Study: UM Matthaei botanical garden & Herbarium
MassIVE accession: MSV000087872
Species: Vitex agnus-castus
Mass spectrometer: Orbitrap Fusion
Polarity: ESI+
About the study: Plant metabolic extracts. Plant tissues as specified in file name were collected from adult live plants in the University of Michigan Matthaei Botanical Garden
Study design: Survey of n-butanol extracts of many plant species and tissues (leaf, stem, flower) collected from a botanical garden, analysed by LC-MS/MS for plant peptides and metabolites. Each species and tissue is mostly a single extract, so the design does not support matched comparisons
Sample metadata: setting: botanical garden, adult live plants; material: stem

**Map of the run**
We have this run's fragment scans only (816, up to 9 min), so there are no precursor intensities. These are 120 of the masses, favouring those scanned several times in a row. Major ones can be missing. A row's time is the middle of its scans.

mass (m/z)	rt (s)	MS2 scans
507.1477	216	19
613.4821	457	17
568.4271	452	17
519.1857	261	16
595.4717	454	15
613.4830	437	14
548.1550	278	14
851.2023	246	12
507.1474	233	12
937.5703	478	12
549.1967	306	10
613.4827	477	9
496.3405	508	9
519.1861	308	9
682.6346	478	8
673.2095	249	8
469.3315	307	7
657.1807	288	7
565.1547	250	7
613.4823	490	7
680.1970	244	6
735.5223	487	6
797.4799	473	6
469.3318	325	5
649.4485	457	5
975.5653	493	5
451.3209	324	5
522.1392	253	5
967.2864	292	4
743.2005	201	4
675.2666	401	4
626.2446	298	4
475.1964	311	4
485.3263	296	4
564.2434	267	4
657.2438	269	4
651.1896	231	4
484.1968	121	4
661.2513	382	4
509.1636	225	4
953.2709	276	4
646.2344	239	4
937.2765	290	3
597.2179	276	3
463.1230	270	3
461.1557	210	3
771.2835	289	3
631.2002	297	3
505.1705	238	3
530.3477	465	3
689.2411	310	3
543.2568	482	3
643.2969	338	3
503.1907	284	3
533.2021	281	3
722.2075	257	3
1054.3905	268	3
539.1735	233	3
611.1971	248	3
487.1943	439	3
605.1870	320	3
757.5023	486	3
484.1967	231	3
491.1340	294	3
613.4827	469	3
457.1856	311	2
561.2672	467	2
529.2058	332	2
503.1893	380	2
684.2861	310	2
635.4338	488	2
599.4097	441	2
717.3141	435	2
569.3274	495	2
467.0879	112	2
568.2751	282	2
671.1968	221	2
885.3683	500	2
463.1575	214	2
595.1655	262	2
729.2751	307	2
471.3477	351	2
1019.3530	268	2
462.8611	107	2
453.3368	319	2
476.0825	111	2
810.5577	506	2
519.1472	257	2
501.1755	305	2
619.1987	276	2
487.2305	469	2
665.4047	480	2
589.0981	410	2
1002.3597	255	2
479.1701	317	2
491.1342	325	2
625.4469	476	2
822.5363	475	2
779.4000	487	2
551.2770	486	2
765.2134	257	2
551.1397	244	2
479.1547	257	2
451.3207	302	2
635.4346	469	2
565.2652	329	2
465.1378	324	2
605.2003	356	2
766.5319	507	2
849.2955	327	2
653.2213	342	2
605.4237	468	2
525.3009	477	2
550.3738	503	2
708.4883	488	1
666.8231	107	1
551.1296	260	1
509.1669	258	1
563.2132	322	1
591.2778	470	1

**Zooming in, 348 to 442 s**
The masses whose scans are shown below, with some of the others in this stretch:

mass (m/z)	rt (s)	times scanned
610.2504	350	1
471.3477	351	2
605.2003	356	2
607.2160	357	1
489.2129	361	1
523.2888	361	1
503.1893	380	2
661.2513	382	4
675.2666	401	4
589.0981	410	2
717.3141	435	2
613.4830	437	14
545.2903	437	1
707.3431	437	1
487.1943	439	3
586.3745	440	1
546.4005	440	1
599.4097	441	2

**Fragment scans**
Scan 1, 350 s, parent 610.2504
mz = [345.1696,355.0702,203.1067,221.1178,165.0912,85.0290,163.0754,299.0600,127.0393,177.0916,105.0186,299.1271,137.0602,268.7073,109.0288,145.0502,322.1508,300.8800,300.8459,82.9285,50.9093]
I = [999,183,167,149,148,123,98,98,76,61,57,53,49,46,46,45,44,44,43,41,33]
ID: Ion formula probably C29H40NO13+.
Fragment ions:
m/z 85.0290 C4H5O2+
m/z 105.0186 C3H5O4+
m/z 109.0288 C6H5O2+
m/z 127.0393 C6H7O3+
m/z 137.0602 C8H9O2+
m/z 145.0502 C6H9O4+
m/z 163.0754 C10H11O2+
m/z 165.0912 C10H13O2+
m/z 177.0916 C11H13O2+
m/z 203.1067 C13H15O2+
m/z 221.1178 C13H17O3+
m/z 299.0600 C9H15O11+
m/z 299.1271 C18H19O4+
m/z 322.1508 C13H24NO8+
m/z 345.1696 C20H25O5+

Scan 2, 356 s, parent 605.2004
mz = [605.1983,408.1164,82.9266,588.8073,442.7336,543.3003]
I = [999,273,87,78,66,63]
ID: Ion formula probably C31H34NaO11+. A better scan would help confirm this.

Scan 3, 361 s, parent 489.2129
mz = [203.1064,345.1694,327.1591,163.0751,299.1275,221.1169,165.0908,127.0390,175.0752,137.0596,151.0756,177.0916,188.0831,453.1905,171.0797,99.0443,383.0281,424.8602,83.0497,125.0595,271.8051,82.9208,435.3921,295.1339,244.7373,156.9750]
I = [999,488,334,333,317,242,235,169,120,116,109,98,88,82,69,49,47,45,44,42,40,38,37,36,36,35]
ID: Ion C26H33O9+, likely [M+H]+ of C26H32O9; structure open.
Fragment ions:
m/z 83.0497 C5H7O+
m/z 99.0443 C5H7O2+
m/z 125.0595 C7H9O2+
m/z 127.0390 C6H7O3+
m/z 137.0596 C8H9O2+
m/z 151.0756 C9H11O2+
m/z 163.0751 C10H11O2+
m/z 165.0908 C10H13O2+
m/z 171.0797 C12H11O+
m/z 175.0752 C11H11O2+
m/z 177.0916 C11H13O2+
m/z 203.1064 C13H15O2+
m/z 221.1169 C13H17O3+
m/z 299.1275 C18H19O4+
m/z 327.1591 C20H23O4+
m/z 345.1694 C20H25O5+
m/z 453.1905 C26H29O7+ loss of 2 H2O

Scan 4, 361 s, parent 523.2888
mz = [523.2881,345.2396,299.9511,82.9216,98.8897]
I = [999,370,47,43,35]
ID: Ion formula probably C26H44NaO9+.
Fragment ions:
m/z 345.2396 C20H34NaO3+
m/z 523.2881 C26H44NaO9+ precursor

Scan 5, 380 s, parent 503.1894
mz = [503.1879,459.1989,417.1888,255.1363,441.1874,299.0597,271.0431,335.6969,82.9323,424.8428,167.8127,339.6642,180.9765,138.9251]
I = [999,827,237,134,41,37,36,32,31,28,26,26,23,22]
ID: Ion C24H32NaO10+, likely [M+Na]+ of C24H32O10; structure open. Likely class: Prenol lipids.
Fragment ions:
m/z 255.1363 C15H20NaO2+
m/z 271.0431 C9H12NaO8+
m/z 417.1888 C21H30NaO7+ loss of C3H2O3
m/z 441.1874 C23H30NaO7+ loss of CH2O3
m/z 459.1989 C23H32NaO8+ loss of CO2
m/z 503.1879 C24H32NaO10+ precursor

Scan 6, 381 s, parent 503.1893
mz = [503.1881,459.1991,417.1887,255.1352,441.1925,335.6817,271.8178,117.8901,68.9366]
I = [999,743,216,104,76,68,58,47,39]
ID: Ion C24H32NaO10+, likely [M+Na]+ of C24H32O10; structure open. Likely class: Prenol lipids.
Fragment ions:
m/z 255.1352 C15H20NaO2+
m/z 417.1887 C21H30NaO7+ loss of C3H2O3
m/z 459.1991 C23H32NaO8+ loss of CO2
m/z 503.1881 C24H32NaO10+ precursor

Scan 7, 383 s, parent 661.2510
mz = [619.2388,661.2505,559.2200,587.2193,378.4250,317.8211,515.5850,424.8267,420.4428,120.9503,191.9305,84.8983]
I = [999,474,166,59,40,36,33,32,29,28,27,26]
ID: Ion C33H41O14+, likely [M+H]+ of C33H40O14; structure open. A better scan would help confirm this.
Fragment ions:
m/z 559.2200 C29H35O11+
m/z 619.2388 C31H39O13+ loss of C2H2O
m/z 661.2505 C33H41O14+ precursor

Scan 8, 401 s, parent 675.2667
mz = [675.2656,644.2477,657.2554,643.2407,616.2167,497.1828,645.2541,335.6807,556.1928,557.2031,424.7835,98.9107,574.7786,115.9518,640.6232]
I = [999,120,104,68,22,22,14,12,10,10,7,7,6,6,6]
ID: Tentative formulas, best first: C34H43O14+, score 0.79; C35H39N4O10+, score 0.14. Top candidate: [M+H]+ of C34H42O14. If C34H43O14+: fragment formulas: 657.2554 C34H41O13+, 645.2541 C33H41O13+, 643.2407 C33H39O13+, 557.2031 C29H33O11+, 497.1828 C27H29O9+. Precursor loses H2O to 657.2554, CH4O to 643.2407.

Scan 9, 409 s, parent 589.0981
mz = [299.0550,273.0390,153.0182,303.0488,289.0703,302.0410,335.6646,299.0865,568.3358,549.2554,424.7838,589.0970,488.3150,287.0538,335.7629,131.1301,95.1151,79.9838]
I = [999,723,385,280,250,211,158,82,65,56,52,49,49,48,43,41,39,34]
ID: Ion C30H21O13+, likely [M+H]+ of C30H20O13; structure open.
Fragment ions:
m/z 153.0182 C7H5O4+
m/z 273.0390 C14H9O6+
m/z 289.0703 C15H13O6+
m/z 299.0550 C16H11O6+
m/z 302.0410 C15H10O7+•
m/z 303.0488 C15H11O7+
m/z 589.0970 C30H21O13+ precursor

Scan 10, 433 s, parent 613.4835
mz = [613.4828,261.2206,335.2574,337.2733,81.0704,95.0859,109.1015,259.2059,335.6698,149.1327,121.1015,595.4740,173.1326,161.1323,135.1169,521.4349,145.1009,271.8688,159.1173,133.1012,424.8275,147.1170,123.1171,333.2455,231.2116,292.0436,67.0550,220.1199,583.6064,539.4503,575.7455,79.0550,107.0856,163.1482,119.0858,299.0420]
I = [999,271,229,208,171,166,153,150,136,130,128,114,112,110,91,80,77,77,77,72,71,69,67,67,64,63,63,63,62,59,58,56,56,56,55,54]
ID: Ion C39H65O5+, likely [M+H]+ of C39H64O5; structure open. Likely class: Glycerolipids.
Fragment ions:
m/z 67.0550 C5H7+
m/z 79.0550 C6H7+
m/z 81.0704 C6H9+
m/z 95.0859 C7H11+
m/z 107.0856 C8H11+
m/z 109.1015 C8H13+
m/z 119.0858 C9H11+
m/z 121.1015 C9H13+
m/z 123.1171 C9H15+
m/z 133.1012 C10H13+
m/z 135.1169 C10H15+
m/z 145.1009 C11H13+
m/z 147.1170 C11H15+
m/z 149.1327 C11H17+
m/z 159.1173 C12H15+
m/z 161.1323 C12H17+
m/z 163.1482 C12H19+
m/z 173.1326 C13H17+
m/z 231.2116 C17H27+
m/z 259.2059 C18H27O+
m/z 261.2206 C18H29O+
m/z 335.2574 C21H35O3+
m/z 337.2733 C21H37O3+
m/z 521.4349 C36H57O2+ loss of C3H8O3
m/z 595.4740 C39H63O4+ loss of H2O
m/z 613.4828 C39H65O5+ precursor

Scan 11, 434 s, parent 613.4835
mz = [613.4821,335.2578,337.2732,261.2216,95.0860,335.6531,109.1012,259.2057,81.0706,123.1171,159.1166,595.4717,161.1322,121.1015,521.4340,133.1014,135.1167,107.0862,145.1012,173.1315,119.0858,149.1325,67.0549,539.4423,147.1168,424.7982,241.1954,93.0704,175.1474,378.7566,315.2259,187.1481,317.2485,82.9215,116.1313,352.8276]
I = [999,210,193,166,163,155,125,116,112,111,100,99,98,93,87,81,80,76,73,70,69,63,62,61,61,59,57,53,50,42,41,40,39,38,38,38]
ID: Ion C39H65O5+, likely [M+H]+ of C39H64O5; structure open. Likely class: Glycerolipids.
Fragment ions:
m/z 67.0549 C5H7+
m/z 81.0706 C6H9+
m/z 93.0704 C7H9+
m/z 95.0860 C7H11+
m/z 107.0862 C8H11+
m/z 109.1012 C8H13+
m/z 119.0858 C9H11+
m/z 121.1015 C9H13+
m/z 123.1171 C9H15+
m/z 133.1014 C10H13+
m/z 135.1167 C10H15+
m/z 145.1012 C11H13+
m/z 147.1168 C11H15+
m/z 149.1325 C11H17+
m/z 159.1166 C12H15+
m/z 161.1322 C12H17+
m/z 175.1474 C13H19+
m/z 187.1481 C14H19+
m/z 241.1954 C18H25+
m/z 259.2057 C18H27O+
m/z 261.2216 C18H29O+
m/z 317.2485 C21H33O2+
m/z 335.2578 C21H35O3+
m/z 337.2732 C21H37O3+
m/z 521.4340 C36H57O2+ loss of C3H8O3
m/z 595.4717 C39H63O4+ loss of H2O
m/z 613.4821 C39H65O5+ precursor

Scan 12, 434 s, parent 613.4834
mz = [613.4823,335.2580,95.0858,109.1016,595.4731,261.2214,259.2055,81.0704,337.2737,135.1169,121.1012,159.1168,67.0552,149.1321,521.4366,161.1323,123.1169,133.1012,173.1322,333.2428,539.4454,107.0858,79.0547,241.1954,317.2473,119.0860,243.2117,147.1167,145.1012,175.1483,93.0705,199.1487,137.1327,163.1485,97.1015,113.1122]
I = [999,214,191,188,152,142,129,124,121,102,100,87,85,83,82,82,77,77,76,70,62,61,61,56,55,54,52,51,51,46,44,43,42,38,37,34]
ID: Ion C39H65O5+, likely [M+H]+ of C39H64O5; structure open. Likely class: Glycerolipids.
Fragment ions:
m/z 67.0552 C5H7+
m/z 79.0547 C6H7+
m/z 81.0704 C6H9+
m/z 93.0705 C7H9+
m/z 95.0858 C7H11+
m/z 97.1015 C7H13+
m/z 107.0858 C8H11+
m/z 109.1016 C8H13+
m/z 119.0860 C9H11+
m/z 121.1012 C9H13+
m/z 123.1169 C9H15+
m/z 133.1012 C10H13+
m/z 135.1169 C10H15+
m/z 137.1327 C10H17+
m/z 145.1012 C11H13+
m/z 147.1167 C11H15+
m/z 149.1321 C11H17+
m/z 159.1168 C12H15+
m/z 161.1323 C12H17+
m/z 163.1485 C12H19+
m/z 173.1322 C13H17+
m/z 175.1483 C13H19+
m/z 199.1487 C15H19+
m/z 241.1954 C18H25+
m/z 243.2117 C18H27+
m/z 259.2055 C18H27O+
m/z 261.2214 C18H29O+
m/z 317.2473 C21H33O2+
m/z 333.2428 C21H33O3+
m/z 335.2580 C21H35O3+
m/z 337.2737 C21H37O3+
m/z 521.4366 C36H57O2+ loss of C3H8O3
m/z 539.4454 C36H59O3+ loss of C3H6O2
m/z 595.4731 C39H63O4+ loss of H2O
m/z 613.4823 C39H65O5+ precursor

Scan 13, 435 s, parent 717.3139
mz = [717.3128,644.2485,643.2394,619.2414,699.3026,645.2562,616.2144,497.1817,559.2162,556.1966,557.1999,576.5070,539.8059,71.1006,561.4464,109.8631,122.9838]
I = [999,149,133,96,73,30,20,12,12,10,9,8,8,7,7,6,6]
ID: Tentative formulas, best first: C37H49O14+, score 0.67. Top candidate: [M+H]+ of C37H48O14. If C37H49O14+: assigned product ions: 699.3026 C37H47O13+, 645.2562 C33H41O13+, 643.2394 C33H39O13+, 619.2414 C31H39O13+, 559.2162 C29H35O11+, 557.1999 C29H33O11+, 497.1817 C27H29O9+. Precursor loses H2O to 699.3026.

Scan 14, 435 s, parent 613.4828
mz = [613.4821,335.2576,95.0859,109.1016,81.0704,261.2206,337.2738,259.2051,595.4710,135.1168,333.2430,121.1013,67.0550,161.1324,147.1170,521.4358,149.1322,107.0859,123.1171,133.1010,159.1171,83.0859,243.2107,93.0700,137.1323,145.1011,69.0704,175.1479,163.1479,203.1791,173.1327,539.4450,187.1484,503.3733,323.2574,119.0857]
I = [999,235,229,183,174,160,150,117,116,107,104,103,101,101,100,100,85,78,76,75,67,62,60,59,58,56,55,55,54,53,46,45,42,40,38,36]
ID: Ion C39H65O5+, likely [M+H]+ of C39H64O5; structure open. Likely class: Glycerolipids.
Fragment ions:
m/z 67.0550 C5H7+
m/z 69.0704 C5H9+
m/z 81.0704 C6H9+
m/z 83.0859 C6H11+
m/z 93.0700 C7H9+
m/z 95.0859 C7H11+
m/z 107.0859 C8H11+
m/z 109.1016 C8H13+
m/z 119.0857 C9H11+
m/z 121.1013 C9H13+
m/z 123.1171 C9H15+
m/z 133.1010 C10H13+
m/z 135.1168 C10H15+
m/z 137.1323 C10H17+
m/z 145.1011 C11H13+
m/z 147.1170 C11H15+
m/z 149.1322 C11H17+
m/z 159.1171 C12H15+
m/z 161.1324 C12H17+
m/z 163.1479 C12H19+
m/z 173.1327 C13H17+
m/z 175.1479 C13H19+
m/z 187.1484 C14H19+
m/z 203.1791 C15H23+
m/z 243.2107 C18H27+
m/z 259.2051 C18H27O+
m/z 261.2206 C18H29O+
m/z 323.2574 C20H35O3+
m/z 333.2430 C21H33O3+
m/z 335.2576 C21H35O3+
m/z 337.2738 C21H37O3+
m/z 503.3733 C31H51O5+
m/z 521.4358 C36H57O2+ loss of C3H8O3
m/z 539.4450 C36H59O3+ loss of C3H6O2
m/z 595.4710 C39H63O4+ loss of H2O
m/z 613.4821 C39H65O5+ precursor

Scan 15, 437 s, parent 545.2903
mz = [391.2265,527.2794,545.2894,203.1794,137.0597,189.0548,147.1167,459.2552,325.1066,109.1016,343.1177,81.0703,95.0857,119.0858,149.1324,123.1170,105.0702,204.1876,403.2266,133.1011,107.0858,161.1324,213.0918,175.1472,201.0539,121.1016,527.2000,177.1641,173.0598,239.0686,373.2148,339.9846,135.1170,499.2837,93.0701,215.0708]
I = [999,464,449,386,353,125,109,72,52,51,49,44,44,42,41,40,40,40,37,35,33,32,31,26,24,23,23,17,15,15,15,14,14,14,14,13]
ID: Tentative formulas, best first: C34H41O6+, score 0.85; C29H46NaO6S+, score 0.09. If C34H41O6+: peaks explained: 527.2794 C34H39O5+, 459.2552 C30H35O4+, 391.2265 C26H31O3+, 343.1177 C19H19O6+, 325.1066 C19H17O5+, 203.1794 C15H23+, 189.0548 C11H9O3+, 149.1324 C11H17+, 147.1167 C11H15+, 137.0597 C8H9O2+, 123.1170 C9H15+, 119.0858 C9H11+, 109.1016 C8H13+, 105.0702 C8H9+, 95.0857 C7H11+, 81.0703 C6H9+. Precursor loses H2O to 527.2794.

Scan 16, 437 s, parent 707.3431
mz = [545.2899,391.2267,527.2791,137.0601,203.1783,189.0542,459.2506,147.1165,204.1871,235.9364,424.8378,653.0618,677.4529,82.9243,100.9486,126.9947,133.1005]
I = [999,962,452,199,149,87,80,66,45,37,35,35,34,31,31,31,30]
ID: Precursor loses C6H10O5 to 545.2899, C6H12O6 to 527.2791. Small ions: 147.1165 C11H15+.

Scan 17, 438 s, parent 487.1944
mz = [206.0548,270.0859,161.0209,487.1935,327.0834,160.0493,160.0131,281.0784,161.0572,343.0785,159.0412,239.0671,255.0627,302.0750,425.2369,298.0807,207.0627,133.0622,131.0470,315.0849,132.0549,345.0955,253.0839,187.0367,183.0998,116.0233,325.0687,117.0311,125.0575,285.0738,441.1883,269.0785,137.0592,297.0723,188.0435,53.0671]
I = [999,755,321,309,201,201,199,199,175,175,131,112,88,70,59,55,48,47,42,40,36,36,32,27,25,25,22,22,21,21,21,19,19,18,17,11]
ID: Ion C24H32NaO9+, likely [M+Na]+ of C24H32O9; structure open.
Fragment ions:
m/z 131.0470 C7H8NaO+
m/z 133.0622 C7H10NaO+
m/z 159.0412 C8H8NaO2+
m/z 160.0131 C7H5NaO3+•
m/z 160.0493 C8H9NaO2+•
m/z 161.0209 C7H6NaO3+
m/z 161.0572 C8H10NaO2+
m/z 206.0548 C9H11NaO4+•
m/z 207.0627 C9H12NaO4+
m/z 239.0671 C13H12NaO3+
m/z 255.0627 C13H12NaO4+
m/z 270.0859 C14H15NaO4+•
m/z 281.0784 C15H14NaO4+
m/z 327.0834 C16H16NaO6+
m/z 343.0785 C16H16NaO7+
m/z 487.1935 C24H32NaO9+ precursor

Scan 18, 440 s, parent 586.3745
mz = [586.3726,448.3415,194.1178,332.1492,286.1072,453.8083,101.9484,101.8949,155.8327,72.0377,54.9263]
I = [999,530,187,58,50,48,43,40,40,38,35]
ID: Tentative formulas, best first: C34H52NO7+, score 0.51. Top candidate: [M+H]+ of C34H51NO7. If C34H52NO7+: assigned product ions: 448.3415 C27H46NO4+, 332.1492 C18H22NO5+, 286.1072 C16H16NO4+, 194.1178 C11H16NO2+.

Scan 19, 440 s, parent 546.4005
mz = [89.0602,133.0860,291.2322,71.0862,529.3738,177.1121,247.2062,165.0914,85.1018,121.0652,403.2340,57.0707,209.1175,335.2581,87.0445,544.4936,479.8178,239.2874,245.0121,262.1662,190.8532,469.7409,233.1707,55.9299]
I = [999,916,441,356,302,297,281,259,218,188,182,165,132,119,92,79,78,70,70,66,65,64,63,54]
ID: [M+NH4]+ of C29H52O8; best candidate, uncertain: CCCCCCCCCc1ccc(OCCOCCOCCOCCOCCOCCOCCO)cc1. Likely class: Phenol ethers.
Fragment ions:
m/z 57.0707 C4H9+
m/z 71.0862 C5H11+
m/z 85.1018 C6H13+
m/z 87.0445 C4H7O2+
m/z 121.0652 C8H9O+
m/z 165.0914 C10H13O2+
m/z 209.1175 C12H17O3+
m/z 247.2062 C17H27O+
m/z 262.1662 C12H24NO5+
m/z 291.2322 C19H31O2+
m/z 403.2340 C20H35O8+
m/z 529.3738 C29H53O8+ loss of NH3
Ranked candidates for C29H52O8 [M+NH4]+:
CCCCCCCCCc1ccc(OCCOCCOCCOCCOCCOCCOCCO)cc1 (0.54)
CCCCCCC(C)(C)c1ccc(OCCOCCOCCOCCOCCOCCOCCO)cc1 (0.09)
CCC(C)CCC(CC)c1ccc(OCCOCCOCCOCCOCCOCCOCCO)cc1 (0.04)
other (0.33)

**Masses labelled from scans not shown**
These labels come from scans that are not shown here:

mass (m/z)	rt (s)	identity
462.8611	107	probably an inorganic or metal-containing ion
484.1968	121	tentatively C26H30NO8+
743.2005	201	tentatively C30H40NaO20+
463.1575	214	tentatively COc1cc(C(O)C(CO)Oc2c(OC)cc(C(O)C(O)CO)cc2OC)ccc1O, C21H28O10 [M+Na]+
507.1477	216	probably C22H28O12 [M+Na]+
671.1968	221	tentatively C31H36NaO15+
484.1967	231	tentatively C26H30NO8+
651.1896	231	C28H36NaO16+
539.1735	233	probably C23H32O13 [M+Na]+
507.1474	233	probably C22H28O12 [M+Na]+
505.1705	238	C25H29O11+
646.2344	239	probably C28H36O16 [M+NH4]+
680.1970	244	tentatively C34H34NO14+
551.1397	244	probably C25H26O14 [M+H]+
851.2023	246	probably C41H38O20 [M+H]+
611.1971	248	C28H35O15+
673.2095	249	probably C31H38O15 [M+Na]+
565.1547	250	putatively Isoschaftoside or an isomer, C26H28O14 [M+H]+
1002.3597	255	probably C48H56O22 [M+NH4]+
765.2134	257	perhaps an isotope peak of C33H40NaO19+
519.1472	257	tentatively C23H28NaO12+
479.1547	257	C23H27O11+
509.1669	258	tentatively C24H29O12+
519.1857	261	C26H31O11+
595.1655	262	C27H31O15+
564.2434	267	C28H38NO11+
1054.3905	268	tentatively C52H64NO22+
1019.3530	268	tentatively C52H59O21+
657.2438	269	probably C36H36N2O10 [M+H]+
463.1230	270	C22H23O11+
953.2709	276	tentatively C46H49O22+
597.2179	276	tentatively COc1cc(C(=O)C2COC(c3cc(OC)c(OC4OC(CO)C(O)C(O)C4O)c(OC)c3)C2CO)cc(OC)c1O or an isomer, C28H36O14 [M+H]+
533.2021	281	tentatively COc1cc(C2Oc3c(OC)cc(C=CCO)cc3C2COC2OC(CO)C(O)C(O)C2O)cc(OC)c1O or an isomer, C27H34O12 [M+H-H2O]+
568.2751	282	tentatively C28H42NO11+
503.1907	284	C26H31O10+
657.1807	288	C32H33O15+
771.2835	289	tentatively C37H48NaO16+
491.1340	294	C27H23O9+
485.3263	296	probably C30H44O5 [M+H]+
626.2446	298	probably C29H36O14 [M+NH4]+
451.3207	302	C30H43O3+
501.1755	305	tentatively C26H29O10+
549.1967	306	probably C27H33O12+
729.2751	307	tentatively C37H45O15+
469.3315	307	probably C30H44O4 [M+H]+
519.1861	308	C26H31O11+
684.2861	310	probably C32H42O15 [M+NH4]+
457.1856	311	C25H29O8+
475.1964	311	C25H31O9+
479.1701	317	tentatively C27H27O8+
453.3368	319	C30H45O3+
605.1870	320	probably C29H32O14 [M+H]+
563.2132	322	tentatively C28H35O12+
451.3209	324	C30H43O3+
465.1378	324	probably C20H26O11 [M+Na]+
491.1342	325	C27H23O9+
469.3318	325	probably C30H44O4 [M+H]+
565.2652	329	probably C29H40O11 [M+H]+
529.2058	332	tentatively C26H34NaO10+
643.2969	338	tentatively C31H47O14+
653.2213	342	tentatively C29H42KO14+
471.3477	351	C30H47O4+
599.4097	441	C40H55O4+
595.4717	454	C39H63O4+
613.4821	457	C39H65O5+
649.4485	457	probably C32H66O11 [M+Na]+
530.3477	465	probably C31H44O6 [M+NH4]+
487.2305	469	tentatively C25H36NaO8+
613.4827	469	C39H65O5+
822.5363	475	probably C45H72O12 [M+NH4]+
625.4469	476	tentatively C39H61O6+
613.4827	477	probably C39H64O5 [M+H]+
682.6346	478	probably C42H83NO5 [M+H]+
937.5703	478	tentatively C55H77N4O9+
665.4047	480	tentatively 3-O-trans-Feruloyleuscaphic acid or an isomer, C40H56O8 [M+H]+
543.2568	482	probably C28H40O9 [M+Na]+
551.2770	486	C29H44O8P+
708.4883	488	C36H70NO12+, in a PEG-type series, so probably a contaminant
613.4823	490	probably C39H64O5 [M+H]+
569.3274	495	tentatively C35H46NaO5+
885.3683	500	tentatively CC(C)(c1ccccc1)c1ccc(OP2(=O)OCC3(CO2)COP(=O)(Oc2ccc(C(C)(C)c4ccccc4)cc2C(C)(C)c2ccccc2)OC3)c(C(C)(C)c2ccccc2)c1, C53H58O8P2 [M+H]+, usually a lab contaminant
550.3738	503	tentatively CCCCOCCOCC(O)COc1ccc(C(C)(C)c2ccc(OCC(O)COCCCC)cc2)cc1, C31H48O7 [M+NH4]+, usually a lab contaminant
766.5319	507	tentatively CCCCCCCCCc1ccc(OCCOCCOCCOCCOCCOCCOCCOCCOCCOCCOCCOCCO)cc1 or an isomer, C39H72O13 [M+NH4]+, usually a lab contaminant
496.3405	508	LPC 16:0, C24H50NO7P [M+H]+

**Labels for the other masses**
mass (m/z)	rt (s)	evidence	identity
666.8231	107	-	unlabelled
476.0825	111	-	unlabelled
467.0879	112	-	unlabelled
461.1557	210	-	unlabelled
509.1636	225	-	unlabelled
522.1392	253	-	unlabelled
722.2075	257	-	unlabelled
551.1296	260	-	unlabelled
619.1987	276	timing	probably [M+Na]+ of the molecule that gives 597.2179 (C28H36O14)
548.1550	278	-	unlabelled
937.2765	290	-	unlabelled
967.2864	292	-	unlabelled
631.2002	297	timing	probably [M+Na]+ of the molecule that gives 626.2446 (C29H36O14)
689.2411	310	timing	probably [M+Na]+ of the molecule that gives 684.2861 (C32H42O15)
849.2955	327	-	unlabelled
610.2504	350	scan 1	tentatively C29H40NO13+
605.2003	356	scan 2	tentatively C31H34NaO11+
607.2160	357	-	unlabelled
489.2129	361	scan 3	probably C26H32O9 [M+H]+
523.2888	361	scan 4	tentatively C26H44NaO9+
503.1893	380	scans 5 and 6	probably C24H32O10 [M+Na]+
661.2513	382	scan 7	probably C33H40O14 [M+H]+
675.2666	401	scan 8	unlabelled
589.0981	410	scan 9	probably C30H20O13 [M+H]+
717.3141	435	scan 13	unlabelled
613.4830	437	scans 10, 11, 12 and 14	probably C39H64O5 [M+H]+
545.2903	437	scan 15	unlabelled
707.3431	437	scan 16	unlabelled
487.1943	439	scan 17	probably C24H32O9 [M+Na]+
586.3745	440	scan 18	unlabelled
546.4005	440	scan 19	tentatively CCCCCCCCCc1ccc(OCCOCCOCCOCCOCCOCCOCCO)cc1, C29H52O8 [M+NH4]+, usually a lab contaminant
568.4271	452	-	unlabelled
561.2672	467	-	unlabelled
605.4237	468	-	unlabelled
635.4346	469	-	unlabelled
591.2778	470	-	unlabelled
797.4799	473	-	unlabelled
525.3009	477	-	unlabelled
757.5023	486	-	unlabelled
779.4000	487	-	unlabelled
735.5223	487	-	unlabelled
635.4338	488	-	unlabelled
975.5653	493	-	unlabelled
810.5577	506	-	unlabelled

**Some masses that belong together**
- At 276 s, 2 masses probably come from one molecule, tentatively COc1cc(C(=O)C2COC(c3cc(OC)c(OC4OC(CO)C(O)C(O)C4O)c(OC)c3)C2CO)cc(OC)c1O or an isomer (C28H36O14): 597.2179 [M+H]+ and 619.1987 [M+Na]+.
- At 298 s, 2 masses probably come from one molecule, C29H36O14: 626.2446 [M+NH4]+ and 631.2002 [M+Na]+.
- At 310 s, 2 masses probably come from one molecule, C32H42O15: 684.2861 [M+NH4]+ and 689.2411 [M+Na]+.